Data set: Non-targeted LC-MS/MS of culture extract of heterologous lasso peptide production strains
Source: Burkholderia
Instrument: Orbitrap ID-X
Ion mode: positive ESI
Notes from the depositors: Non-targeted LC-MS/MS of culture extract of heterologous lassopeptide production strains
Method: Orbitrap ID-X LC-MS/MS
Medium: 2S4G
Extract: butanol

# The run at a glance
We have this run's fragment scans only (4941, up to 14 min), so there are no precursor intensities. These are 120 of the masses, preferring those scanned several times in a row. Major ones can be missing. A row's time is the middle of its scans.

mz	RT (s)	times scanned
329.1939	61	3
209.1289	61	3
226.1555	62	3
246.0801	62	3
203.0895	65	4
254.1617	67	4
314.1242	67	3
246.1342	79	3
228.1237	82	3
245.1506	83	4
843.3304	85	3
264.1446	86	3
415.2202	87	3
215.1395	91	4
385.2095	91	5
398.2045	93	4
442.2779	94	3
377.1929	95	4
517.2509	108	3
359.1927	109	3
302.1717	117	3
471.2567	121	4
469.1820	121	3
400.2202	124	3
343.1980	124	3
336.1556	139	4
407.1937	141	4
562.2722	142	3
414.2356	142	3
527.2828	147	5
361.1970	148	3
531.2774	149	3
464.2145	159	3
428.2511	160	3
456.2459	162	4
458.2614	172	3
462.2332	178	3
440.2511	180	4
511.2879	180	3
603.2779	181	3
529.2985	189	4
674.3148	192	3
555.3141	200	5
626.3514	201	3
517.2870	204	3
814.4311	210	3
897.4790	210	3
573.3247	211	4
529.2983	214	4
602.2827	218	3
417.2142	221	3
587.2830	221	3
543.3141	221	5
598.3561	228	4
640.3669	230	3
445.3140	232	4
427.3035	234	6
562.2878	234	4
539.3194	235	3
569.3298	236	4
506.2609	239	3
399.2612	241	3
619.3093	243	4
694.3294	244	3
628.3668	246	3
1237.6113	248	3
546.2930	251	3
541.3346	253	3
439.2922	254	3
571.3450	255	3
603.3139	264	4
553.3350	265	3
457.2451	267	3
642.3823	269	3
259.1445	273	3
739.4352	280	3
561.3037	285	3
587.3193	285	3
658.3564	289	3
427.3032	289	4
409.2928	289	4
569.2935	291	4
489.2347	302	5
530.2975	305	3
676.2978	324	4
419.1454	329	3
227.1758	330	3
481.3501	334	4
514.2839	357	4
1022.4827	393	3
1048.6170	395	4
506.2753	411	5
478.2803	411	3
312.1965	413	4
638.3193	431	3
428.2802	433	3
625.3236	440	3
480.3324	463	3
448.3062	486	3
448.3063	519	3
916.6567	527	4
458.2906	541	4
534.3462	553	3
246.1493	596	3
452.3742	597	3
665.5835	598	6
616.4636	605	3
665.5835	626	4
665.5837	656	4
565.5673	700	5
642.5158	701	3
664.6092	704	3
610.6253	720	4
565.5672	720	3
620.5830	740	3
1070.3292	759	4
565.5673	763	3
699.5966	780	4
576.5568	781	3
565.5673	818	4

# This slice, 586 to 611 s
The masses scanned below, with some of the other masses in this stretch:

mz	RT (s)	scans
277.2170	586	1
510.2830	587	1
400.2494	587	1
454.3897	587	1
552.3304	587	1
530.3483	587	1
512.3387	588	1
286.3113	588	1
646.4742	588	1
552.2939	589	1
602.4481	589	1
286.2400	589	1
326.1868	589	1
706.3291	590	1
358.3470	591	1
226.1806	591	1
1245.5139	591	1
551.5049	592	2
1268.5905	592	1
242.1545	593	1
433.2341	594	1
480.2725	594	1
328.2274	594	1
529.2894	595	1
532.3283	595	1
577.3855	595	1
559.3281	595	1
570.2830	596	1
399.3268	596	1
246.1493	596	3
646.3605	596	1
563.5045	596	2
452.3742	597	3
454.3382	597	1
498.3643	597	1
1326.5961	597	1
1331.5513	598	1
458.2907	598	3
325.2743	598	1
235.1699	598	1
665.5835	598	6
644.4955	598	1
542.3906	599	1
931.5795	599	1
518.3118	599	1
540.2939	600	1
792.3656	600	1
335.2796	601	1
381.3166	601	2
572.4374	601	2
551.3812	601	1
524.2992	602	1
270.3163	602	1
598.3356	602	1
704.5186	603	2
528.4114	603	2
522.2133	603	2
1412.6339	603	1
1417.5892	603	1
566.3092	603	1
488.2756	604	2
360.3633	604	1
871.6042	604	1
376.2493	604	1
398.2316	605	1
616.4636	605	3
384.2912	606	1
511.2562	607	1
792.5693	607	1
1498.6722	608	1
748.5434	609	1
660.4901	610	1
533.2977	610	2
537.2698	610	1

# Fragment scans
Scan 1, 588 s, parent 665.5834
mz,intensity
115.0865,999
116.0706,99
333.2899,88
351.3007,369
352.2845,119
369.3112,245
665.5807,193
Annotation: C40H77N2O5+; most likely C40H76N2O5 as [M+H]+. No structure assigned. Class: Carboxylic acids and derivatives.
Structure candidates for C40H76N2O5 [M+H]+, most likely first: CCCCCCCCCCCCCC(CC(=O)NC(CCCN)C(=O)O)OC(=O)CCCCCCCCCC1CC1CCCCCC 0.28 | CCCCCCCCCC=CCCCCCCCC(=O)OC(CCCCCCCC)CCCCCCC(=O)NC(CCCN)C(=O)O 0.15 | not listed 0.57
Assigned peaks: 115.0865 C5H11N2O+ | 116.0706 C5H10NO2+ | 333.2899 C21H37N2O+ | 351.3007 C21H39N2O2+ | 352.2845 C21H38NO3+ | 369.3112 C21H41N2O3+ | 665.5807 C40H77N2O5+ precursor

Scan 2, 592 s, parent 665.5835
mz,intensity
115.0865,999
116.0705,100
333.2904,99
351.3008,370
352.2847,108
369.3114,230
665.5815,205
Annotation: C40H77N2O5+; most likely C40H76N2O5 as [M+H]+. No structure assigned.
Structure candidates for C40H76N2O5 [M+H]+, most likely first: CCCCCCCCCCCCCC(CC(=O)NC(CCCN)C(=O)O)OC(=O)CCCCCCCCCC1CC1CCCCCC 0.28 | CCCCCCCCCC=CCCCCCCCC(=O)OC(CCCCCCCC)CCCCCCC(=O)NC(CCCN)C(=O)O 0.15 | not listed 0.57
Assigned peaks: 115.0865 C5H11N2O+ | 116.0705 C5H10NO2+ | 333.2904 C21H37N2O+ | 351.3008 C21H39N2O2+ | 352.2847 C21H38NO3+ | 369.3114 C21H41N2O3+ | 665.5815 C40H77N2O5+ precursor

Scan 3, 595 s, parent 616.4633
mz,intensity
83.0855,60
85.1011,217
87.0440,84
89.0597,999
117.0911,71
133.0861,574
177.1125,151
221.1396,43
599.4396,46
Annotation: [M+NH4]+ of C30H62O11; a weak lead is CCCCCCCCCCOCCOCCOCCOCCOCCOCCOCCOCCOCCOCCO or something close to it.
Assigned peaks: 83.0855 C6H11+ | 85.1011 C6H13+ | 87.0440 C4H7O2+ | 89.0597 C4H9O2+ | 117.0911 C6H13O2+ | 133.0861 C6H13O3+ | 177.1125 C8H17O4+

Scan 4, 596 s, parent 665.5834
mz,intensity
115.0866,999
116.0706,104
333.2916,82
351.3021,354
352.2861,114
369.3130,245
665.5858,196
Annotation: C40H77N2O5+; most likely C40H76N2O5 as [M+H]+. No structure assigned.
Structure candidates for C40H76N2O5 [M+H]+, most likely first: CCCCCCCCCCCCCC(CC(=O)NC(CCCN)C(=O)O)OC(=O)CCCCCCCCCC1CC1CCCCCC 0.28 | CCCCCCCCCC=CCCCCCCCC(=O)OC(CCCCCCCC)CCCCCCC(=O)NC(CCCN)C(=O)O 0.15 | not listed 0.57
Assigned peaks: 115.0866 C5H11N2O+ | 116.0706 C5H10NO2+ | 333.2916 C21H37N2O+ | 351.3021 C21H39N2O2+ | 352.2861 C21H38NO3+ | 665.5858 C40H77N2O5+ precursor

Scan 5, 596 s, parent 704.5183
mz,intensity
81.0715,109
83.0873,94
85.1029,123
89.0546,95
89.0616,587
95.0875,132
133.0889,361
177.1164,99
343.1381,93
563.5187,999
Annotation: Composition C34H74NO13+; not identified further. This scan alone may not settle the call. Some main peaks are unassigned, so the spectrum may be mixed.

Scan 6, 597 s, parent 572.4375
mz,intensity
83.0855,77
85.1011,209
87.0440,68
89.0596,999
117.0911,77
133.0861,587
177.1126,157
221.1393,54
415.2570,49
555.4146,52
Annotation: [M+NH4]+ of C28H58O10; a weak lead is CCCCCCCCCCOCCOCCOCCOCCOCCOCCOCCOCCOCCO or something close to it. Class: Organooxygen compounds.
Assigned peaks: 83.0855 C6H11+ | 85.1011 C6H13+ | 87.0440 C4H7O2+ | 89.0596 C4H9O2+ | 117.0911 C6H13O2+ | 133.0861 C6H13O3+ | 177.1126 C8H17O4+ | 221.1393 C10H21O5+

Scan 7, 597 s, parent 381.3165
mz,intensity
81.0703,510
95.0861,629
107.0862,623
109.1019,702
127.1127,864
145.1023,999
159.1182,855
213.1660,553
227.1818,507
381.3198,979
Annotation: By mass alone: 95.0861 C7H11+, 81.0703 C6H9+.

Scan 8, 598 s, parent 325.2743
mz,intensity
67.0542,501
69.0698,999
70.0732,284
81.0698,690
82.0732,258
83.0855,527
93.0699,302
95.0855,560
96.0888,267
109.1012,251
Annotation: Composition C20H37O3+; not identified further. May be an in-source fragment.
Assigned peaks: 67.0542 C5H7+ | 69.0698 C5H9+ | 81.0698 C6H9+ | 83.0855 C6H11+ | 93.0699 C7H9+ | 95.0855 C7H11+ | 109.1012 C8H13+

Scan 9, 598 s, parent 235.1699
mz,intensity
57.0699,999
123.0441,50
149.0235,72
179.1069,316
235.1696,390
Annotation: [M+H]+ of C15H22O2; best candidate, uncertain: 3,5-Ditert-butyl-4-hydroxybenzaldehyde, CC(C)(C)c1cc(C=O)cc(C(C)(C)C)c1O.
Structure candidates for C15H22O2 [M+H]+, most likely first: 3,5-Ditert-butyl-4-hydroxybenzaldehyde, CC(C)(C)c1cc(C=O)cc(C(C)(C)C)c1O 0.55 | 3,5-Di-tert-butylsalicylaldehyde, CC(C)(C)c1cc(C=O)c(O)c(C(C)(C)C)c1 0.06 | not listed 0.39
Assigned peaks: 57.0699 C4H9+ loss of C11H14O2 | 123.0441 C7H7O2+ loss of C8H16 | 179.1069 C11H15O2+ loss of C4H8 | 235.1696 C15H23O2+ precursor

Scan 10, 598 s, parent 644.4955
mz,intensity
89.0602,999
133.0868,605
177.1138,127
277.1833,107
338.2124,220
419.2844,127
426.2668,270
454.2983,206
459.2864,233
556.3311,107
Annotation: Ion formula probably C32H70NO11+. This scan alone may not settle the call.
Structure candidates for C32H66O11 [M+NH4]+, most likely first: CCCCCCCCCCCCOCCOCCOCCOCCOCCOCCOCCOCCOCCOCCO 0.12 | CCCCCCCCOCCOCCOCCOCCOCCOCCOCCOCCOCCOCCOCCCC 0.11 | not listed 0.77
Assigned peaks: 89.0602 C4H9O2+ | 133.0868 C6H13O3+ | 277.1833 C20H23N+•

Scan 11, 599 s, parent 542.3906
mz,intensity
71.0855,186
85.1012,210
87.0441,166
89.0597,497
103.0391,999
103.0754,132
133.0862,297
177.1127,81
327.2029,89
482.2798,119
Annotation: [M+NH4]+ of C26H52O10; a weak lead is CCCCCCCCCCOCCOCCOCCOCCOCCOCCOCCOCC(=O)O or something close to it.
Assigned peaks: 71.0855 C5H11+ | 85.1012 C6H13+ | 87.0441 C4H7O2+ | 89.0597 C4H9O2+ | 103.0391 C4H7O3+ | 103.0754 C5H11O2+ | 133.0862 C6H13O3+ | 177.1127 C8H17O4+

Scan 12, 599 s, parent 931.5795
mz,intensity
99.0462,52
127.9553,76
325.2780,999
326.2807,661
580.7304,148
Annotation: Likely the lipid LPE 17:1 (C22H44NO7P, [2M+H]+). Another ion of the same compound would help confirm this.

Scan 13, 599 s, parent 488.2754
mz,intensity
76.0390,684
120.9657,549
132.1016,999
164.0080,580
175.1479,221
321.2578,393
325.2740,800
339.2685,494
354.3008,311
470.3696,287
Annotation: C22H44NNaO7P+; most likely C22H44NO7P as [M+Na]+. No structure assigned. Class: Glycerophospholipids. This scan alone may not settle the call.
Assigned peaks: 76.0390 C2H6NO2+ | 132.1016 C6H14NO2+ | 164.0080 C2H8NNaO4P+ | 175.1479 C13H19+ | 325.2740 C20H37O3+ loss of C2H7NNaO4P | 354.3008 C21H40NO3+ loss of CH4NaO4P

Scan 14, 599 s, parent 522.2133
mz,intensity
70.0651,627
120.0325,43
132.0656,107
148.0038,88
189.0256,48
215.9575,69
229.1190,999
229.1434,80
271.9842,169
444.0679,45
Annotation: By mass alone: 132.0656 C5H10NO3+, 70.0651 C4H8N+. Often a marker: 70.0651 (proline immonium); isomers are possible.

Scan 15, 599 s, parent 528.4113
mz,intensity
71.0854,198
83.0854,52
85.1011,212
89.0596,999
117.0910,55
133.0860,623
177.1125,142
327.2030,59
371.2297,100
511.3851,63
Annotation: Likely CCCCCCCCCCOCCOCCOCCOCCOCCOCCOCCOCCO or a close isomer (C26H54O9, [M+NH4]+).
Assigned peaks: 71.0854 C5H11+ | 83.0854 C6H11+ | 85.1011 C6H13+ | 89.0596 C4H9O2+ | 117.0910 C6H13O2+ | 133.0860 C6H13O3+ | 177.1125 C8H17O4+ | 511.3851 C26H55O9+ loss of NH3

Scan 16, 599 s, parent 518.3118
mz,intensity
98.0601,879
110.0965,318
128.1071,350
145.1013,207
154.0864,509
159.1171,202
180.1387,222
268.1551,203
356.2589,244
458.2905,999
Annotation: C29H44NO7+; most likely C29H43NO7 as [M+H]+. No structure assigned.
Assigned peaks: 98.0601 C5H8NO+ | 110.0965 C7H12N+ | 128.1071 C7H14NO+ | 145.1013 C11H13+ | 154.0864 C8H12NO2+ | 159.1171 C12H15+ | 180.1387 C11H18NO+ | 268.1551 C14H22NO4+ | 356.2589 C23H34NO2+ loss of C6H10O5 | 458.2905 C27H40NO5+ loss of C2H4O2

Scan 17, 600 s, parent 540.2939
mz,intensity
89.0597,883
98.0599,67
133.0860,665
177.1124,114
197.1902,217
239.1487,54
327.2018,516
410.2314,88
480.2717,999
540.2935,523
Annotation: Comes out with scan 16, and the two masses fit one molecule, C29H43NO7, as [M+H]+ there and [M+Na]+ here. The ion is then C29H43NNaO7+.
Assigned peaks: 98.0599 C5H8NO+ | 197.1902 C13H25O+ | 239.1487 C10H23O6+ | 480.2717 C27H39NNaO5+ loss of C2H4O2 | 540.2935 C29H43NNaO7+ precursor

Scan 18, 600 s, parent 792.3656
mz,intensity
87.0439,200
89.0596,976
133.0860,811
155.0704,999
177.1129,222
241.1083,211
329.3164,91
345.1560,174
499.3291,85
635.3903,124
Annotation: By mass alone: 155.0704 C8H11O3+, 133.0860 C6H13O3+, 89.0596 C4H9O2+, 87.0439 C4H7O2+. Often a marker: 133.0860 (polyethylene glycol unit), 89.0596 (polyethylene glycol unit); isomers are possible.

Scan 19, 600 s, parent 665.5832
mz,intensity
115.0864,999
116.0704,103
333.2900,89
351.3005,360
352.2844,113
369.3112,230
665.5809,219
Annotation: C40H77N2O5+; most likely C40H76N2O5 as [M+H]+. No structure assigned.
Structure candidates for C40H76N2O5 [M+H]+, most likely first: CCCCCCCCCCCCCC(CC(=O)NC(CCCN)C(=O)O)OC(=O)CCCCCCCCCC1CC1CCCCCC 0.28 | CCCCCCCCCC=CCCCCCCCC(=O)OC(CCCCCCCC)CCCCCCC(=O)NC(CCCN)C(=O)O 0.15 | not listed 0.57
Assigned peaks: 115.0864 C5H11N2O+ | 116.0704 C5H10NO2+ | 333.2900 C21H37N2O+ | 351.3005 C21H39N2O2+ | 352.2844 C21H38NO3+ | 369.3112 C21H41N2O3+ | 665.5809 C40H77N2O5+ precursor

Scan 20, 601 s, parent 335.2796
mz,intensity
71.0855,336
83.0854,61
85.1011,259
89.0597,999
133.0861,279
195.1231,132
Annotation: [M+H]+ of C18H38O5; a weak lead is 2-[2-[2-(2-decoxyethoxy)ethoxy]ethoxy]ethanol, CCCCCCCCCCOCCOCCOCCOCCO or something close to it.
Assigned peaks: 71.0855 C5H11+ | 83.0854 C6H11+ | 85.1011 C6H13+ | 195.1231 C8H19O5+ loss of C10H20

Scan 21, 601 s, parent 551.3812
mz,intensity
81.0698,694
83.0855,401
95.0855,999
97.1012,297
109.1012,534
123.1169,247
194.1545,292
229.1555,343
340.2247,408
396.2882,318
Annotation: By mass alone: 123.1169 C9H15+, 109.1012 C8H13+, 97.1012 C7H13+, 95.0855 C7H11+, 83.0855 C6H11+, 81.0698 C6H9+. Candidate ion formulas, none certain: C29H51N4O6+, score 0.24.

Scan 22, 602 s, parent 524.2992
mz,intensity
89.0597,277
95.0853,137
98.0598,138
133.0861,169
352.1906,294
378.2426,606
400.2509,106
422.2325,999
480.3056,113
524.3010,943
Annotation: Ion formula probably C29H43NNaO6+. Another ion of the same compound would help confirm this.
Assigned peaks: 95.0853 C7H11+ | 98.0598 C5H8NO+ | 352.1906 C22H26NO3+ | 378.2426 C25H32NO2+ | 422.2325 C26H32NO4+ | 524.3010 C29H43NNaO6+ precursor

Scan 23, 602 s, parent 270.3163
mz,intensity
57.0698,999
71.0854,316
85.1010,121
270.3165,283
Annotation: Composition C18H40N+; not identified further.
Assigned peaks: 57.0698 C4H9+ | 71.0854 C5H11+ loss of C13H29N | 85.1010 C6H13+ loss of C12H27N | 270.3165 C18H40N+ precursor

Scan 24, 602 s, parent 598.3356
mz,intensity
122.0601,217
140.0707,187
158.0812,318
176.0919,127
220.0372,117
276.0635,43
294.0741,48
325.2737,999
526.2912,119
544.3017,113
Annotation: Ion formula probably C27H53NO11P+. Another ion of the same compound would help confirm this.
Assigned peaks: 122.0601 C7H8NO+ | 140.0707 C7H10NO2+ | 158.0812 C7H12NO3+ | 176.0919 C7H14NO4+ | 220.0372 C7H11NO5P+ | 276.0635 C10H15NO6P+ | 294.0741 C10H17NO7P+ | 325.2737 C20H37O3+

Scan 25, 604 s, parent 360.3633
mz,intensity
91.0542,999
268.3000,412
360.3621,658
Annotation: Cetalkonium, CCCCCCCCCCCCCCCC[N+](C)(C)Cc1ccccc1 or a close isomer (C25H46N, [M]+). Class: Benzene and substituted derivatives.
Assigned peaks: 91.0542 C7H7+ | 268.3000 C18H38N+ loss of C7H8 | 360.3621 C25H46N+ precursor

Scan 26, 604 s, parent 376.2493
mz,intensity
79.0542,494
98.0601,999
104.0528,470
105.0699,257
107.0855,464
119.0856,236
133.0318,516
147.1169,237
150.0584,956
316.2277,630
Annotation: Composition C22H34NO4+; not identified further.
Assigned peaks: 79.0542 C6H7+ | 98.0601 C5H8NO+ | 105.0699 C8H9+ | 107.0855 C8H11+ | 119.0856 C9H11+ | 147.1169 C11H15+ | 316.2277 C20H30NO2+ loss of C2H4O2

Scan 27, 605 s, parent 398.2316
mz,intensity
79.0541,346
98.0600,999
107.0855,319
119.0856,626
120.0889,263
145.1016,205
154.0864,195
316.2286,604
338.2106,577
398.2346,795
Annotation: Mass differences fit C2H4O2 to 338.2106. By mass alone: 154.0864 C8H12NO2+, 145.1016 C11H13+, 119.0856 C9H11+, 107.0855 C8H11+, 98.0600 C5H8NO+, 79.0541 C6H7+.

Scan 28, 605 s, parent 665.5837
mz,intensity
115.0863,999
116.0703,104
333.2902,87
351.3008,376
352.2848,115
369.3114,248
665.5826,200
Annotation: C40H77N2O5+; most likely C40H76N2O5 as [M+H]+. No structure assigned. Class: Carboxylic acids and derivatives.
Structure candidates for C40H76N2O5 [M+H]+, most likely first: CCCCCCCCCCCCCC(CC(=O)NC(CCCN)C(=O)O)OC(=O)CCCCCCCCCC1CC1CCCCCC 0.28 | CCCCCCCCCC=CCCCCCCCC(=O)OC(CCCCCCCC)CCCCCCC(=O)NC(CCCN)C(=O)O 0.15 | not listed 0.57
Assigned peaks: 115.0863 C5H11N2O+ | 116.0703 C5H10NO2+ | 333.2902 C21H37N2O+ | 351.3008 C21H39N2O2+ | 352.2848 C21H38NO3+ | 369.3114 C21H41N2O3+ | 665.5826 C40H77N2O5+ precursor

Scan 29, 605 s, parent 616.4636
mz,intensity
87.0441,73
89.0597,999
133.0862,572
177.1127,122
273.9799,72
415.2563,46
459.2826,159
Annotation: C30H66NO11+; most likely C30H62O11 as [M+NH4]+. No structure assigned. Class: Organooxygen compounds.
Structure candidates for C30H62O11 [M+NH4]+, most likely first: CCCCCCCCCCOCCOCCOCCOCCOCCOCCOCCOCCOCCOCCO 0.60 | not listed 0.40
Assigned peaks: 87.0441 C4H7O2+ | 89.0597 C4H9O2+ | 133.0862 C6H13O3+ | 177.1127 C8H17O4+

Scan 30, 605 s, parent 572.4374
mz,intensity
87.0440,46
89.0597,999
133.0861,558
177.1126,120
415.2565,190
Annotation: [M+NH4]+ of C28H58O10; a weak lead is CCCCCCCCCCOCCOCCOCCOCCOCCOCCOCCOCCOCCO or something close to it.
Assigned peaks: 87.0440 C4H7O2+ | 89.0597 C4H9O2+ | 133.0861 C6H13O3+ | 177.1126 C8H17O4+

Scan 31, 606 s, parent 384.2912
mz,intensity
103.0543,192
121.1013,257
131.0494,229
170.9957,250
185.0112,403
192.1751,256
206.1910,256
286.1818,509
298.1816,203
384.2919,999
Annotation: Composition C25H38NO2+; not identified further.
Assigned peaks: 103.0543 C8H7+ | 121.1013 C9H13+ | 131.0494 C9H7O+ | 192.1751 C13H22N+ loss of C12H16O2 | 206.1910 C14H24N+ loss of C11H14O2 | 384.2919 C25H38NO2+ precursor

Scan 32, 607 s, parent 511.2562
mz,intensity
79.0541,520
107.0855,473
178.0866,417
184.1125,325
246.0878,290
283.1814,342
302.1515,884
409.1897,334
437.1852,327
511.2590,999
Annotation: By mass alone: 107.0855 C8H11+, 79.0541 C6H7+. Candidate ion formulas, none certain: C27H35N4O6+, score 0.29.

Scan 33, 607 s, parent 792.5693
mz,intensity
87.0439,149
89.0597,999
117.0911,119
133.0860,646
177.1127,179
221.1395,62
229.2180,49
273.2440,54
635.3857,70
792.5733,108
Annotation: By mass alone: 133.0860 C6H13O3+, 117.0911 C6H13O2+, 89.0597 C4H9O2+, 87.0439 C4H7O2+. Often a marker: 133.0860 (polyethylene glycol unit), 89.0597 (polyethylene glycol unit); isomers are possible.

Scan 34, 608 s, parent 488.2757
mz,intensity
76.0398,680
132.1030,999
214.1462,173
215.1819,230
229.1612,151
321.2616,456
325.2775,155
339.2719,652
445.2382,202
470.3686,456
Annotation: Composition C22H44NNaO7P+; not identified further. This scan alone may not settle the call.

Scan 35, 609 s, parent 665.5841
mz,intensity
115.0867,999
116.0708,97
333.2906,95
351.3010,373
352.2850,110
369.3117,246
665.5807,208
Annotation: C40H77N2O5+; most likely C40H76N2O5 as [M+H]+. No structure assigned.
Structure candidates for C40H76N2O5 [M+H]+, most likely first: CCCCCCCCCCCCCC(CC(=O)NC(CCCN)C(=O)O)OC(=O)CCCCCCCCCC1CC1CCCCCC 0.28 | CCCCCCCCCC=CCCCCCCCC(=O)OC(CCCCCCCC)CCCCCCC(=O)NC(CCCN)C(=O)O 0.15 | not listed 0.57
Assigned peaks: 115.0867 C5H11N2O+ | 116.0708 C5H10NO2+ | 333.2906 C21H37N2O+ | 351.3010 C21H39N2O2+ | 352.2850 C21H38NO3+ | 369.3117 C21H41N2O3+ | 665.5807 C40H77N2O5+ precursor

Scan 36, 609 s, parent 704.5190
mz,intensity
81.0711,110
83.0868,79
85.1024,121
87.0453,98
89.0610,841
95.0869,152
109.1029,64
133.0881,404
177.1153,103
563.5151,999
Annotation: Composition C34H74NO13+; not identified further. This scan alone may not settle the call.

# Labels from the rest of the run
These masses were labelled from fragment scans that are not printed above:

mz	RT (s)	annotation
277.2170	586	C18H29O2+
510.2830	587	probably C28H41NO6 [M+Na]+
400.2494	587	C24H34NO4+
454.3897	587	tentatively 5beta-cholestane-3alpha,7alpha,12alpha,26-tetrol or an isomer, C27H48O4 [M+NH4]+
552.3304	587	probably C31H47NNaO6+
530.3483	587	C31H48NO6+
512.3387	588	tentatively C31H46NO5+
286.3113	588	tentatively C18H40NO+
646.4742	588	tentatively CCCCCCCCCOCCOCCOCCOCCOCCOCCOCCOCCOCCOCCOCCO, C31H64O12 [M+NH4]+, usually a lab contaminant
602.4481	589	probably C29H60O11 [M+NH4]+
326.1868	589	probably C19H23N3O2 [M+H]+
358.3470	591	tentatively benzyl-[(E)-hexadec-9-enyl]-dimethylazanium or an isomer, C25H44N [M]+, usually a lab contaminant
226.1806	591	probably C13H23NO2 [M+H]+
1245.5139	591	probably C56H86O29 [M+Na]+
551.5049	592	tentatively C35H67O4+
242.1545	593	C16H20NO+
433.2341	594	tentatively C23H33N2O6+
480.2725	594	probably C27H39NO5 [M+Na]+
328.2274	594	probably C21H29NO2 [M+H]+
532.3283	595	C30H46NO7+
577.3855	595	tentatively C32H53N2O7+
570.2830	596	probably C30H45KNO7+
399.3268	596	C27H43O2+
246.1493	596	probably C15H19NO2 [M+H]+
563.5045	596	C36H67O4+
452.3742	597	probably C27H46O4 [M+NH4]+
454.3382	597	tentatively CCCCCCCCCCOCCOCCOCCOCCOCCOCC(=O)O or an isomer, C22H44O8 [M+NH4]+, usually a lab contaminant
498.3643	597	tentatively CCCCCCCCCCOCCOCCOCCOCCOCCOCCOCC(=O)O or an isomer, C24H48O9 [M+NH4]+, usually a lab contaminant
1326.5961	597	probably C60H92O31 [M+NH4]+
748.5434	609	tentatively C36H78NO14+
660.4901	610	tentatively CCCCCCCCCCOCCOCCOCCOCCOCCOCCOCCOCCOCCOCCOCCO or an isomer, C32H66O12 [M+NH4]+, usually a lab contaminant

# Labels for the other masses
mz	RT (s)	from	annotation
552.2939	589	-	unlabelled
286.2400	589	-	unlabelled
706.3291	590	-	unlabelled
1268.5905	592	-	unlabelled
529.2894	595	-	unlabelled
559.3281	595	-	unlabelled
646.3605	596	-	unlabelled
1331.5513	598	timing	probably [M+Na]+ of the molecule that gives 1326.5961 (C60H92O31)
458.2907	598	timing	probably [M+H]+ of the molecule that gives 480.2725 (C27H39NO5)
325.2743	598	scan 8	C20H37O3+
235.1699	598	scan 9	tentatively 3,5-Ditert-butyl-4-hydroxybenzaldehyde, C15H22O2 [M+H]+, usually a lab contaminant
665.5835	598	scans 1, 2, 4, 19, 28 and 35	probably C40H76N2O5 [M+H]+
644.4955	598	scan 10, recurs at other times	tentatively C32H70NO11+ (perhaps background, or a peak's tail)
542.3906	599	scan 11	tentatively CCCCCCCCCCOCCOCCOCCOCCOCCOCCOCCOCC(=O)O or an isomer, C26H52O10 [M+NH4]+, usually a lab contaminant
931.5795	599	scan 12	likely LPE 17:1, C22H44NO7P [2M+H]+
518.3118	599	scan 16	probably C29H43NO7 [M+H]+
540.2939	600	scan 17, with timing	probably [M+Na]+ of the molecule that gives 518.3118 (C29H43NO7)
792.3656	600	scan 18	unlabelled
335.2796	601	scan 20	tentatively 2-[2-[2-(2-decoxyethoxy)ethoxy]ethoxy]ethanol or an isomer, C18H38O5 [M+H]+, usually a lab contaminant
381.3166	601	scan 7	unlabelled
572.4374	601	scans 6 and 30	tentatively CCCCCCCCCCOCCOCCOCCOCCOCCOCCOCCOCCOCCO or an isomer, C28H58O10 [M+NH4]+, usually a lab contaminant
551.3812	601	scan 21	unlabelled
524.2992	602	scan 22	tentatively C29H43NNaO6+
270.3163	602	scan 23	C18H40N+
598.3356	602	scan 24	tentatively C27H53NO11P+
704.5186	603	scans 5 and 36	probably C34H74NO13+ (the spectrum may be mixed)
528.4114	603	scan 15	likely CCCCCCCCCCOCCOCCOCCOCCOCCOCCOCCOCCO or an isomer, C26H54O9 [M+NH4]+, usually a lab contaminant
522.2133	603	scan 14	unlabelled
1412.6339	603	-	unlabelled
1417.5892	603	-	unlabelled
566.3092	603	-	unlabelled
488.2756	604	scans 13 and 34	probably C22H44NO7P [M+Na]+
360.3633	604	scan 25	Cetalkonium or an isomer, C25H46N [M]+, usually a lab contaminant
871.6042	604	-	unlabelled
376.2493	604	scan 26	C22H34NO4+
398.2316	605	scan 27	unlabelled
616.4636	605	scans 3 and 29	tentatively CCCCCCCCCCOCCOCCOCCOCCOCCOCCOCCOCCOCCOCCO or an isomer, C30H62O11 [M+NH4]+, usually a lab contaminant
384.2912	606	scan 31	C25H38NO2+
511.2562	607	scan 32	unlabelled
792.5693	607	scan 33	unlabelled
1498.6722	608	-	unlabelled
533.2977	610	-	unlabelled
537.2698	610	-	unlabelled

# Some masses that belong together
- At 594 s, 2 masses probably come from one molecule, C27H39NO5: 480.2725 [M+Na]+ and 458.2907 [M+H]+.
- At 597 s, 2 masses probably come from one molecule, C60H92O31: 1326.5961 [M+NH4]+ and 1331.5513 [M+Na]+.
- At 599 s, 2 masses probably come from one molecule, C29H43NO7: 518.3118 [M+H]+ and 540.2939 [M+Na]+.